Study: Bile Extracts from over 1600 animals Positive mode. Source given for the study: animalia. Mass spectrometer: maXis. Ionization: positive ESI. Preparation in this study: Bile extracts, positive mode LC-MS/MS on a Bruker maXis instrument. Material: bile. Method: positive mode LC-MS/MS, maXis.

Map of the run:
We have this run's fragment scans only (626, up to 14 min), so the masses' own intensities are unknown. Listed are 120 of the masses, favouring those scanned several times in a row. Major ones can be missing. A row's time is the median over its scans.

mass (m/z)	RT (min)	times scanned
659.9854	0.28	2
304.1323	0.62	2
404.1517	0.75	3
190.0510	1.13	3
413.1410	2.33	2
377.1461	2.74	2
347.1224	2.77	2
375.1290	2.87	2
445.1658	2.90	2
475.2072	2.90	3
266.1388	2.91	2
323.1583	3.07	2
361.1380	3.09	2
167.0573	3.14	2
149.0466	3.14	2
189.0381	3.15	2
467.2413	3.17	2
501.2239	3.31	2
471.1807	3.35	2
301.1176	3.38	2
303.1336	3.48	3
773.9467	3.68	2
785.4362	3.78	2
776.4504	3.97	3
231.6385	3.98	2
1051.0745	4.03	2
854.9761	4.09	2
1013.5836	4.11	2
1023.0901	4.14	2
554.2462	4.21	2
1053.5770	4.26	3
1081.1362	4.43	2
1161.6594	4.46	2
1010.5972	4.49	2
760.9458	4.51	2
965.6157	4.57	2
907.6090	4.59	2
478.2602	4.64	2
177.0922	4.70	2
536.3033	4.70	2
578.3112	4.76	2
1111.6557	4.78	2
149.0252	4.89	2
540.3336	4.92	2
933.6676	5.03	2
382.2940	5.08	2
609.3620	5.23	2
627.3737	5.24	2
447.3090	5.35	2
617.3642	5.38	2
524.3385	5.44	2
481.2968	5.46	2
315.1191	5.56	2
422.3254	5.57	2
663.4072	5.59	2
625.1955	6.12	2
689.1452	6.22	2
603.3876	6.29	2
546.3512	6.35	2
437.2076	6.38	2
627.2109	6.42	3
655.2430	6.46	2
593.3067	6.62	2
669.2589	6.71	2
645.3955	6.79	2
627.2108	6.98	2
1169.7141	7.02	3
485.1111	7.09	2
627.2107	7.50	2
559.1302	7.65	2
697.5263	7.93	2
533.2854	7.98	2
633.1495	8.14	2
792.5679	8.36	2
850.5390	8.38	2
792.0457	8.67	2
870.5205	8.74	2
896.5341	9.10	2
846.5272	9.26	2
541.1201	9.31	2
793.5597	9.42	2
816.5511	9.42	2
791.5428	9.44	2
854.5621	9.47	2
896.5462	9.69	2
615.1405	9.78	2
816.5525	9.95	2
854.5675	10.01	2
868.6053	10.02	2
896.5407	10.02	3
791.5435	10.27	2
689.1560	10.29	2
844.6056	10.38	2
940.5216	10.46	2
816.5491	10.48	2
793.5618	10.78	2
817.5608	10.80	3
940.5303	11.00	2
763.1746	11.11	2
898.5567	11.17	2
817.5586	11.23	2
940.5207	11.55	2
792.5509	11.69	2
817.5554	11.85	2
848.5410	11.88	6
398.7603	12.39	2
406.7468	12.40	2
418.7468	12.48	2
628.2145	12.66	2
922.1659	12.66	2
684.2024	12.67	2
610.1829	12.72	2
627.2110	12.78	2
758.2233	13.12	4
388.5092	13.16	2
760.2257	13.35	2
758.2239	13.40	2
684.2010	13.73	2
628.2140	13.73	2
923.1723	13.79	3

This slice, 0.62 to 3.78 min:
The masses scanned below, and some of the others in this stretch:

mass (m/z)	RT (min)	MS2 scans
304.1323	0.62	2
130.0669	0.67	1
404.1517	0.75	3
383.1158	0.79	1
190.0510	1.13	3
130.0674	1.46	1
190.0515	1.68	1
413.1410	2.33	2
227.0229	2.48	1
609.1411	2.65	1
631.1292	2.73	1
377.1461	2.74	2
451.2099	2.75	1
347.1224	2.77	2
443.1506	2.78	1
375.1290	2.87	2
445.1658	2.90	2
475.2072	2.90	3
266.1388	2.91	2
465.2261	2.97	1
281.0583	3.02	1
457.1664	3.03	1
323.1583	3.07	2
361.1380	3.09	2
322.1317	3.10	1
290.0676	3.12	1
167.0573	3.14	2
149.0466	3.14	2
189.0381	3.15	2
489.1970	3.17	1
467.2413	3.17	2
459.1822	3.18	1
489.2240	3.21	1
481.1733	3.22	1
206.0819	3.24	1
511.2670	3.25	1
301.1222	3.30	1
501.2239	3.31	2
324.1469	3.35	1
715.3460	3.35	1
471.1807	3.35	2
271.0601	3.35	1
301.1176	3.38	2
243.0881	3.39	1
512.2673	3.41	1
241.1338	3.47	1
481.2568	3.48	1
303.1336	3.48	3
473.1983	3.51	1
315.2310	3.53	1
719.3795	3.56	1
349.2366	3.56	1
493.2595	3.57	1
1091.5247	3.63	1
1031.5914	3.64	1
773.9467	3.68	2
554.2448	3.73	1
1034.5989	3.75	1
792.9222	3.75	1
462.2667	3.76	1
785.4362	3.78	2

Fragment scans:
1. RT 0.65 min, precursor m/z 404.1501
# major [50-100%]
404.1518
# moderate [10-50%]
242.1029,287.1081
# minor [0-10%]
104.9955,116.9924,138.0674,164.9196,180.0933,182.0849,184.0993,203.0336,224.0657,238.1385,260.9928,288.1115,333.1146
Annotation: Ion formula probably C15H27NNaO10+. This scan alone may not settle the call.

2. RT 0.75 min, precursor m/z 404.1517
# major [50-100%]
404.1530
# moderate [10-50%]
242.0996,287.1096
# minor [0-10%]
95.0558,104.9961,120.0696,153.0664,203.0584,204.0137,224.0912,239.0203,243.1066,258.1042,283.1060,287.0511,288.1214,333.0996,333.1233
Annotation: Ion C15H27NNaO10+, likely [M+Na]+ of C15H27NO10; structure open.
Structure candidates for C15H27NO10 [M+Na]+, most likely first: CC(C)(COC1OC(CO)C(O)C(O)C1O)C(O)C(=O)NCCC(=O)O (18%); not listed (82%)

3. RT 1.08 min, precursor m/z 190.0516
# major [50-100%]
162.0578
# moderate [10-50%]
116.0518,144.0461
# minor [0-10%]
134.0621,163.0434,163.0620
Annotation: Tentative formulas, best first: C7H12NO3S+, score 0.20. Losses from the precursor: CO to 162.0578, CH2O2 to 144.0461, C2H2O3 to 116.0518.

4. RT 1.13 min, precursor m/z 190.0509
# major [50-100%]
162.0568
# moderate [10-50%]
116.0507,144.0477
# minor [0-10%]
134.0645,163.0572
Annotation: Peaks explained: 162.0568 C9H8NO2+, 116.0507 C8H6N+. [M+H]+ of C10H7NO3, probably Kynurenic acid, O=C(O)c1cc(=O)c2ccccc2[nH]1. Likely class: Quinolines and derivatives.
Structure candidates for C10H7NO3 [M+H]+, most likely first: Kynurenic acid, O=C(O)c1cc(=O)c2ccccc2[nH]1 (80%); 8-hydroxy-2-quinolinecarboxylic acid, O=C(O)c1ccc2cccc(O)c2n1 (5%); not listed (15%)

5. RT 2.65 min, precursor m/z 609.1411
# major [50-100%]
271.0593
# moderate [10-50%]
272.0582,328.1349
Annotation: Ion formula probably C25H30NaO16+.

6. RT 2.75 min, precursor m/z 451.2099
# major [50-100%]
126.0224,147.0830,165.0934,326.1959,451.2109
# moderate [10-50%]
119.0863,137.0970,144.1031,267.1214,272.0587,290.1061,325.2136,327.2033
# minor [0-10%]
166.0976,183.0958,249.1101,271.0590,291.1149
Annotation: Ion formula probably C19H35N2O8S+.
Structure candidates for C19H34N2O8S [M+H]+, most likely first: C[N+](C)(C)CC(CC(=O)[O-])OC(=O)CCCCCCC=CC(=O)NCCS(=O)(=O)O (in silico) (17%); not listed (83%)

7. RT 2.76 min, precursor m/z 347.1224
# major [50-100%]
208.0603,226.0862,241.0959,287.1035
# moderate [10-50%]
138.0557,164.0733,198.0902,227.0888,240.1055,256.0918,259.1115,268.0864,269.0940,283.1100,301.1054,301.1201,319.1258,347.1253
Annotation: Ion C17H19N2O6+, likely [M+H]+ of C17H18N2O6; structure open.

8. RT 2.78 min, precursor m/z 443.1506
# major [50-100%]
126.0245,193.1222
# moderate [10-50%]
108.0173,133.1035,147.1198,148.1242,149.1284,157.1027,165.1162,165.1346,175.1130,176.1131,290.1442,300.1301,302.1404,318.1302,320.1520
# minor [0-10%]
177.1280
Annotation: By mass alone: 157.1027 C12H13+, 149.1284 C6H17N2O2+.

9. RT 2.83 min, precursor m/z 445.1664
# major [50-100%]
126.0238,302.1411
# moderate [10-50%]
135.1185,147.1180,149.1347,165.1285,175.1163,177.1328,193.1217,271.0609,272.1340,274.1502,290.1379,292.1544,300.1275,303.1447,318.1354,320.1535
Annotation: Ion C16H33N2O8S2+, likely [M+H]+ of C16H32N2O8S2; structure open. Likely class: Fatty Acyls. This scan alone may not settle the call.
Structure candidates for C16H32N2O8S2 [M+H]+, most likely first: O=C(CCCCCCCCCCC(=O)NCCS(=O)(=O)O)NCCS(=O)(=O)O (in silico) (16%); not listed (84%)

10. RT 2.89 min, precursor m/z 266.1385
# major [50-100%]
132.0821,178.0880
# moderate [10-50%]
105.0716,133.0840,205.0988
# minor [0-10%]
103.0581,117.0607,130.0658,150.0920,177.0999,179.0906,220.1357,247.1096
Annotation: Composition C14H20NO4+; not identified further. Likely class: Carboxylic acids and derivatives.

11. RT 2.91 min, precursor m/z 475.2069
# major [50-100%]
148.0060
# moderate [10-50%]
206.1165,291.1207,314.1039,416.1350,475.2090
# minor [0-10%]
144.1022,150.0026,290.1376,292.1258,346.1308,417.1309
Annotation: Ion C19H36N2NaO8S+, likely [M+Na]+ of C19H36N2O8S; structure open. Likely class: Fatty Acyls.
Structure candidates for C19H36N2O8S [M+Na]+, most likely first: C[N+](C)(C)CC(CC(=O)[O-])OC(=O)CCCCCCCCC(=O)NCCS(=O)(=O)O (in silico) (20%); not listed (80%)

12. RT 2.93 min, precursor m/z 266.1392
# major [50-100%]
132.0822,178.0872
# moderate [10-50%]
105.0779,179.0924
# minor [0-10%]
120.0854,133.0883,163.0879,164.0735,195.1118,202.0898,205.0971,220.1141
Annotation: Composition C14H20NO4+; not identified further. This scan alone may not settle the call.

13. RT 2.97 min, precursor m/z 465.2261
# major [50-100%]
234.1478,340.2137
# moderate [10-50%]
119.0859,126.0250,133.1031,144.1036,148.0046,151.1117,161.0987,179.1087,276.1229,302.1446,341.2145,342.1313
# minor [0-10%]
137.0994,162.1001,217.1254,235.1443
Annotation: By mass alone: 144.1036 C7H14NO2+, 119.0859 C9H11+.

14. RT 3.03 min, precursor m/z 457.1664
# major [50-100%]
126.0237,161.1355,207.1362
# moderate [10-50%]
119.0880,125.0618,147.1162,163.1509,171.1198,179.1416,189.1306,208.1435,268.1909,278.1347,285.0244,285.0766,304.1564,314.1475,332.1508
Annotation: Unassigned.

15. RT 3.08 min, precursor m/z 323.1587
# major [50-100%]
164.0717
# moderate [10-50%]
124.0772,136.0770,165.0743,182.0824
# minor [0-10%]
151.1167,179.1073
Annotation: Ion formula probably C16H23N2O5+.

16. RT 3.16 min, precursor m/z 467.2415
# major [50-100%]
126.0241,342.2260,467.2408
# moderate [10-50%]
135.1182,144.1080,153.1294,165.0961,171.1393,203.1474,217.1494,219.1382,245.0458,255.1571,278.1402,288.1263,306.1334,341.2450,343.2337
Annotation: By mass alone: 135.1182 C10H15+.

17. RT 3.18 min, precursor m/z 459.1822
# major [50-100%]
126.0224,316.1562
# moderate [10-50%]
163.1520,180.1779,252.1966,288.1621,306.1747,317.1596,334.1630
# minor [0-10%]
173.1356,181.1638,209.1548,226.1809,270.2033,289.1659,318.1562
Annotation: Assigned product ions: 288.1621 C14H26NO3S+, 252.1966 C15H26NO2+, 126.0224 C2H8NO3S+. Ion C17H35N2O8S2+, likely [M+H]+ of C17H34N2O8S2; structure open.
Structure candidates for C17H34N2O8S2 [M+H]+, most likely first: O=C(CCCCCCCCCCCC(=O)NCCS(=O)(=O)O)NCCS(=O)(=O)O (in silico) (20%); not listed (80%)

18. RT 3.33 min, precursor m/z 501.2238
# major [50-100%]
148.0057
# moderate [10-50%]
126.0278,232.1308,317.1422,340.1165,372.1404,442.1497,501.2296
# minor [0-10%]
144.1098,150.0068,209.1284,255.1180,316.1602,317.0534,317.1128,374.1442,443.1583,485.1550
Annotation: Ion formula probably C26H38NaO6S+. This ion alone may not settle the call. Much of the strong signal is not assigned to this ion.

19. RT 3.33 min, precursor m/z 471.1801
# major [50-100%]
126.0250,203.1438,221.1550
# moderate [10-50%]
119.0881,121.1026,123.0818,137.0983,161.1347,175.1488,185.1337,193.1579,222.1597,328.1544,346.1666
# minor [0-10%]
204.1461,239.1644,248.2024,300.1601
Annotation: By mass alone: 123.0818 C8H11O+, 121.1026 C9H13+.

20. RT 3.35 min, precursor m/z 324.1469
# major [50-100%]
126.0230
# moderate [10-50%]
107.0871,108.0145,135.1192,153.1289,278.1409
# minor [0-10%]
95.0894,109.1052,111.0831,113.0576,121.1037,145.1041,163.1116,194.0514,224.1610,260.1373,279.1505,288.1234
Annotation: Peaks explained: 278.1409 C12H24NO4S+, 163.1116 C11H15O+, 153.1289 C10H17O+, 145.1041 C8H17S+, 126.0230 C2H8NO3S+, 107.0871 C8H11+. Ion C13H26NO6S+, likely [M+H]+ of C13H25NO6S; structure open. Likely class: Fatty Acyls.
Structure candidates for C13H25NO6S [M+H]+, most likely first: O=C(O)CCCCCCCCCC(=O)NCCS(=O)(=O)O (in silico) (18%); not listed (82%)

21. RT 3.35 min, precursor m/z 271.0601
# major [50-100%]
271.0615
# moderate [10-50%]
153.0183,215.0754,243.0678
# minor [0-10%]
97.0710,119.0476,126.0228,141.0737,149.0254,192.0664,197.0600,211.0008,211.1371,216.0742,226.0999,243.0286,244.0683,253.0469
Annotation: Composition C15H11O5+; not identified further.

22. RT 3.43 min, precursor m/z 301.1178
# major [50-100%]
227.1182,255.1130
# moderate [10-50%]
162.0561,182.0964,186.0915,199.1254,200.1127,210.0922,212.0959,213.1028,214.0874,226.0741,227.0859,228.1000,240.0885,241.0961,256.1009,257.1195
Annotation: Fragment formulas: 255.1130 C15H15N2O2+, 227.1182 C14H15N2O+. Ion C16H17N2O4+, likely [M+H]+ of C16H16N2O4; structure open.

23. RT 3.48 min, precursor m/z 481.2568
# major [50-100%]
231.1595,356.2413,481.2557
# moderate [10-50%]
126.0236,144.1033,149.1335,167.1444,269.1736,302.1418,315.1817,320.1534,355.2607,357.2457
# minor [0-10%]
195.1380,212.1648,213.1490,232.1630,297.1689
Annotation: Ion C21H41N2O8S+, likely [M+H]+ of C21H40N2O8S; structure open. Likely class: Fatty Acyls.
Structure candidates for C21H40N2O8S [M+H]+, most likely first: C[N+](C)(C)CC(CC(=O)[O-])OC(=O)CCCCCCCCCCC(=O)NCCS(=O)(=O)O (in silico) (22%); not listed (78%)

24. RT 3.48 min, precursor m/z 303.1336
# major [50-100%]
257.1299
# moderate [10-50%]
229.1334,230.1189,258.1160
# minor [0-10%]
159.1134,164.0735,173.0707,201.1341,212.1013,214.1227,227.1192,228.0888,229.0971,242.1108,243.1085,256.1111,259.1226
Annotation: Peaks explained: 257.1299 C15H17N2O2+, 230.1189 C14H16NO2+, 229.1334 C14H17N2O+. Ion C16H19N2O4+, likely [M+H]+ of C16H18N2O4; structure open.

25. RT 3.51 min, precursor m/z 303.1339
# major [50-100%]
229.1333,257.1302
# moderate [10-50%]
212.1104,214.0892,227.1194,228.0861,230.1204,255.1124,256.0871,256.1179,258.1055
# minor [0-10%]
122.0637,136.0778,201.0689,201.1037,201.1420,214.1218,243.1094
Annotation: Ion C16H19N2O4+, likely [M+H]+ of C16H18N2O4; structure open.

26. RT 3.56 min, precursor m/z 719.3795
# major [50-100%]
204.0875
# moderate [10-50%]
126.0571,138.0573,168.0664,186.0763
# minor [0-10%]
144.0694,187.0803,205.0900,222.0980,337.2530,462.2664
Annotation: Ion formula probably C34H59N2O12S+.

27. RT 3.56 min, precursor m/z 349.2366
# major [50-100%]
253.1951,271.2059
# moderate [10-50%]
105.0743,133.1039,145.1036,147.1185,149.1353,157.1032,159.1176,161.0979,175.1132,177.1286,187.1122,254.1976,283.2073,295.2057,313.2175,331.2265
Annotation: Ion C21H33O4+, likely [M+H]+ of C21H32O4; structure open. Likely class: Steroids and steroid derivatives.
Structure candidates for C21H32O4 [M+H]+, most likely first: CC(=O)C1(O)CCC2C3CCC4CC(O)CCC4(C)C3C(=O)CC21C (44%); Alfadolone, CC12CC(=O)C3C(CCC4CC(O)CCC43C)C1CCC2C(=O)CO (30%); CC(=O)C1(O)CCC2C3CC(=O)C4CC(O)CCC4(C)C3CCC21C (6%); not listed (20%)

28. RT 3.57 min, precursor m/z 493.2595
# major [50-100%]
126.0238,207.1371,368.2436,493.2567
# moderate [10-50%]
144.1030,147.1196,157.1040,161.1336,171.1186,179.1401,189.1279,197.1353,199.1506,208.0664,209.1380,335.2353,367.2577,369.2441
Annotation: By mass alone: 171.1186 C13H15+, 161.1336 C12H17+.

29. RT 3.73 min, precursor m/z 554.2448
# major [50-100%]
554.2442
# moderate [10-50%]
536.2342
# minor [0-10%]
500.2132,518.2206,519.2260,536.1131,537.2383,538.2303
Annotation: Peaks explained: 536.2342 C26H28F2N9O2+, 500.2132 C26H24F2N9+. Level 4: C26H29F2N9O3 | [M+H]+.

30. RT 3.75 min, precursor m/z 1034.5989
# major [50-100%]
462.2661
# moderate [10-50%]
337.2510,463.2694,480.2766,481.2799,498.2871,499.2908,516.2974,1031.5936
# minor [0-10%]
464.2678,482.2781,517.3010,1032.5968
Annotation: Ion formula probably C46H92N5O16S2+. This ion alone may not settle the call.

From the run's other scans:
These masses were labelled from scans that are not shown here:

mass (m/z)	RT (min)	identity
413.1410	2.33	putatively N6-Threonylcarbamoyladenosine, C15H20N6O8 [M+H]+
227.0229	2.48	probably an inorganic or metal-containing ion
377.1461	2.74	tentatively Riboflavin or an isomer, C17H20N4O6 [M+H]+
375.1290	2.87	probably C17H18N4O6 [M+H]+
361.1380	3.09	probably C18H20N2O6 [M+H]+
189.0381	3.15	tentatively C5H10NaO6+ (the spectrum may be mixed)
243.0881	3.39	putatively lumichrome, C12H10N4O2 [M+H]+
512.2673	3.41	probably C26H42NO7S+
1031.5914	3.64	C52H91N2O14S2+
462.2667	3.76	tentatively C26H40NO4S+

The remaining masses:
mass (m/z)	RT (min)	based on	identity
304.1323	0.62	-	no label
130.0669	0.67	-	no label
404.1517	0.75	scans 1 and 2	probably C15H27NO10 [M+Na]+
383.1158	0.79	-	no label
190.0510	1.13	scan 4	likely Kynurenic acid, C10H7NO3 [M+H]+
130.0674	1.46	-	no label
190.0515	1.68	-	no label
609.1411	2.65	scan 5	tentatively C25H30NaO16+
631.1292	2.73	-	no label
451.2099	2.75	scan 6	tentatively C19H35N2O8S+
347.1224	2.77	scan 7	probably C17H18N2O6 [M+H]+
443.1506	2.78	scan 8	no label
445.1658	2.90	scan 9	probably C16H32N2O8S2 [M+H]+
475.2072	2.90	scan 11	probably C19H36N2O8S [M+Na]+
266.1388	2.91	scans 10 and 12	C14H20NO4+
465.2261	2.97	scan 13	no label
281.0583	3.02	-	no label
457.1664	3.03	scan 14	no label
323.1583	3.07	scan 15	tentatively C16H23N2O5+
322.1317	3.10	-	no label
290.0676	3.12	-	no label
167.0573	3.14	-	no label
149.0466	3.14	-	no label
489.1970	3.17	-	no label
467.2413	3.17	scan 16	no label
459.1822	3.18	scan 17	probably C17H34N2O8S2 [M+H]+
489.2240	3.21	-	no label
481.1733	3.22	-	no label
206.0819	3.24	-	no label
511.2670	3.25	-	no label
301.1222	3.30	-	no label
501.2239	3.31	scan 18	tentatively C26H38NaO6S+ (the spectrum may be mixed)
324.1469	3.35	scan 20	probably C13H25NO6S [M+H]+
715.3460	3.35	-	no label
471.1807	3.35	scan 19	no label
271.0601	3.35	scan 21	probably C15H11O5+
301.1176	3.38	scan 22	probably C16H16N2O4 [M+H]+
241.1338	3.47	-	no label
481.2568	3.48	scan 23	probably C21H40N2O8S [M+H]+
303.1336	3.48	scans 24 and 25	probably C16H18N2O4 [M+H]+
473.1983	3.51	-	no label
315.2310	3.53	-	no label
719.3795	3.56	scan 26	tentatively C34H59N2O12S+
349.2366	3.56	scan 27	probably C21H32O4 [M+H]+
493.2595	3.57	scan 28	no label
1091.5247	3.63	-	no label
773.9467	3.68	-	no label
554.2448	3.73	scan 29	probably C26H29F2N9O3 [M+H]+
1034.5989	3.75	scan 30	tentatively C46H92N5O16S2+
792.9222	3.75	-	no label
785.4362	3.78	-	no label